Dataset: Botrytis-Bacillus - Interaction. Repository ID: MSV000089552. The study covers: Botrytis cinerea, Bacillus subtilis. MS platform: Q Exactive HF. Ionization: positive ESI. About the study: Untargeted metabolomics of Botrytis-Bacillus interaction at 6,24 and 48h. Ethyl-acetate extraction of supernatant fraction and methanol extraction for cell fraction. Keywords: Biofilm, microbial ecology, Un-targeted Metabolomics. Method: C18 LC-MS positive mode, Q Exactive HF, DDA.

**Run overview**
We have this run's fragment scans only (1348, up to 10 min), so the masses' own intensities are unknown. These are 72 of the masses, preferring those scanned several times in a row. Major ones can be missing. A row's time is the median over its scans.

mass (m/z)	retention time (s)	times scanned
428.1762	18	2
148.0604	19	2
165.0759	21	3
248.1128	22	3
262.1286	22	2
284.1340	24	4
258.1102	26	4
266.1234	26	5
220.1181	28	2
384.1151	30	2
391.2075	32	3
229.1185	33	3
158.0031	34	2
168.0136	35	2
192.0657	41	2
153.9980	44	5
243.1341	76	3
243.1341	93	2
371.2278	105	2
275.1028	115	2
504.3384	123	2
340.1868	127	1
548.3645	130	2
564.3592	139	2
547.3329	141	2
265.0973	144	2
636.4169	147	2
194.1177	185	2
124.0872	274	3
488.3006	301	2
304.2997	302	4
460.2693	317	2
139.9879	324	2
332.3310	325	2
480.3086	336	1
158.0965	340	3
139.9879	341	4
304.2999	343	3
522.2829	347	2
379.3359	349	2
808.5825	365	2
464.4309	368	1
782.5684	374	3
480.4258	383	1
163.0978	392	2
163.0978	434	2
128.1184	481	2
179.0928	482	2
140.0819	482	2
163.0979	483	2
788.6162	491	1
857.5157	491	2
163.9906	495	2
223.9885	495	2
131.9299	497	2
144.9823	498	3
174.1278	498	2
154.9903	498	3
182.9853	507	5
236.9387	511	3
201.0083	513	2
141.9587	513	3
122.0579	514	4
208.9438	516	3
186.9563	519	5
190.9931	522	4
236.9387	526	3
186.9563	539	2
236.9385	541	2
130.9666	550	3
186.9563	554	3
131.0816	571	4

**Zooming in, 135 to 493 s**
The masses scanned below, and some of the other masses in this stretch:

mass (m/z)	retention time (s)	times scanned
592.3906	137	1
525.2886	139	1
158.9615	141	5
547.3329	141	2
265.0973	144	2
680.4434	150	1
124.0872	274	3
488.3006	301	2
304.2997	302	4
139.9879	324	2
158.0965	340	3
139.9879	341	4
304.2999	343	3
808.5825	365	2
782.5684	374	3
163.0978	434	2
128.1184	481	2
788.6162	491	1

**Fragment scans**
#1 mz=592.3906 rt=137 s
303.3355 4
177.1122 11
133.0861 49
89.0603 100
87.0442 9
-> Likely formula C26H54O13 ([M+NH4]+, ion C26H58NO13+). Likely class: Organooxygen compounds.
Peak assignments:
- 87.0442 C4H7O2+
- 89.0603 C4H9O2+
- 133.0861 C6H13O3+
- 177.1122 C8H17O4+
Candidates for C26H54O13 [M+NH4]+, with the chance of each:
- CCOCCOCCOCCOCCOCCOCCOCCOCCOCCOCCOCCOCCO, p=43%
- OCCOCCOCCOCCOCCOCCCCOCCOCCOCCOCCOCCOCCO, p=5%
- other, p=52%

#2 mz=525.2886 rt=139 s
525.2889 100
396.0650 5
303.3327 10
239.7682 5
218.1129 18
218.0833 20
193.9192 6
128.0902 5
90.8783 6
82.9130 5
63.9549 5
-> The ion is C22H46NaO12+. Another ion of the same compound would help confirm this.

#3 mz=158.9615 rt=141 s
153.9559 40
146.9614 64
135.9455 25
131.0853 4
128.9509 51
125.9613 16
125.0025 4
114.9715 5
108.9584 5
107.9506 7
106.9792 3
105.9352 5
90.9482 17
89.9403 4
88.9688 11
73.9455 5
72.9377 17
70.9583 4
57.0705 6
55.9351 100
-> Likely salt cluster ion.

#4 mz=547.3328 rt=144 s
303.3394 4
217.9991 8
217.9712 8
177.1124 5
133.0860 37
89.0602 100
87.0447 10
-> Likely dodecaethylene glycol, OCCOCCOCCOCCOCCOCCOCCOCCOCCOCCOCCOCCO (C24H50O13, [M+H]+). Likely class: Organooxygen compounds.
Peak assignments:
- 87.0447 C4H7O2+
- 89.0602 C4H9O2+ from *CCOCCO
- 133.0860 C6H13O3+ from *CCOCCOCCO
- 177.1124 C8H17O4+ from *CCOCCOCCOCCO
Candidates for C24H50O13 [M+H]+, with the chance of each:
- dodecaethylene glycol, OCCOCCOCCOCCOCCOCCOCCOCCOCCOCCOCCOCCO, p=83%
- other, p=17%

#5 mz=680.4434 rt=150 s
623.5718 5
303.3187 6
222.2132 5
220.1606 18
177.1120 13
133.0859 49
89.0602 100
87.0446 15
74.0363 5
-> Likely formula C30H62O15 ([M+NH4]+, ion C30H66NO15+).
Peak assignments:
- 87.0446 C4H7O2+
- 89.0602 C4H9O2+
- 133.0859 C6H13O3+
- 177.1120 C8H17O4+
Candidates for C30H62O15 [M+NH4]+, with the chance of each:
- CCOCCOCCOCCOCCOCCOCCOCCOCCOCCOCCOCCOCCOCCOCCO, p=43%
- OCCOCCOCCOCCOCCOCCOCCCCOCCOCCOCCOCCOCCOCCOCCO, p=17%
- other, p=40%

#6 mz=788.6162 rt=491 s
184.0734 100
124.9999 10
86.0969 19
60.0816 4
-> phosphatidylcholine; PC 36:1; C44H86NO8P; [M+H]+.
Peak assignments:
- 86.0969 C5H12N+
- 124.9999 C2H6O4P+
- 184.0734 C5H15NO4P+

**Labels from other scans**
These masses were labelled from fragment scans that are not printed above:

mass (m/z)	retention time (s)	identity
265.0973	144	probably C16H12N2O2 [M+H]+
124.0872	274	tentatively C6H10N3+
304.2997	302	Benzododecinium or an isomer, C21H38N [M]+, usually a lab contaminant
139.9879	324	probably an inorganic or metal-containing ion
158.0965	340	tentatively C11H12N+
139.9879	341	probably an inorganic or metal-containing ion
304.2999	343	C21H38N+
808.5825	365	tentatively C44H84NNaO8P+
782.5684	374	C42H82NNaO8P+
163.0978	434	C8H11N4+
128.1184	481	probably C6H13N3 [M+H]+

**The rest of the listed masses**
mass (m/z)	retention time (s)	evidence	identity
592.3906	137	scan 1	probably C26H54O13 [M+NH4]+, in a PEG-type series, so probably a contaminant
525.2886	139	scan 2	probably C22H46NaO12+
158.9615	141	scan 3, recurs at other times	probably a salt cluster ion (perhaps background, or a peak's tail)
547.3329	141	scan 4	likely dodecaethylene glycol, C24H50O13 [M+H]+, usually a lab contaminant
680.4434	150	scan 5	probably C30H62O15 [M+NH4]+, in a PEG-type series, so probably a contaminant
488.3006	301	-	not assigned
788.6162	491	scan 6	PC 36:1, C44H86NO8P [M+H]+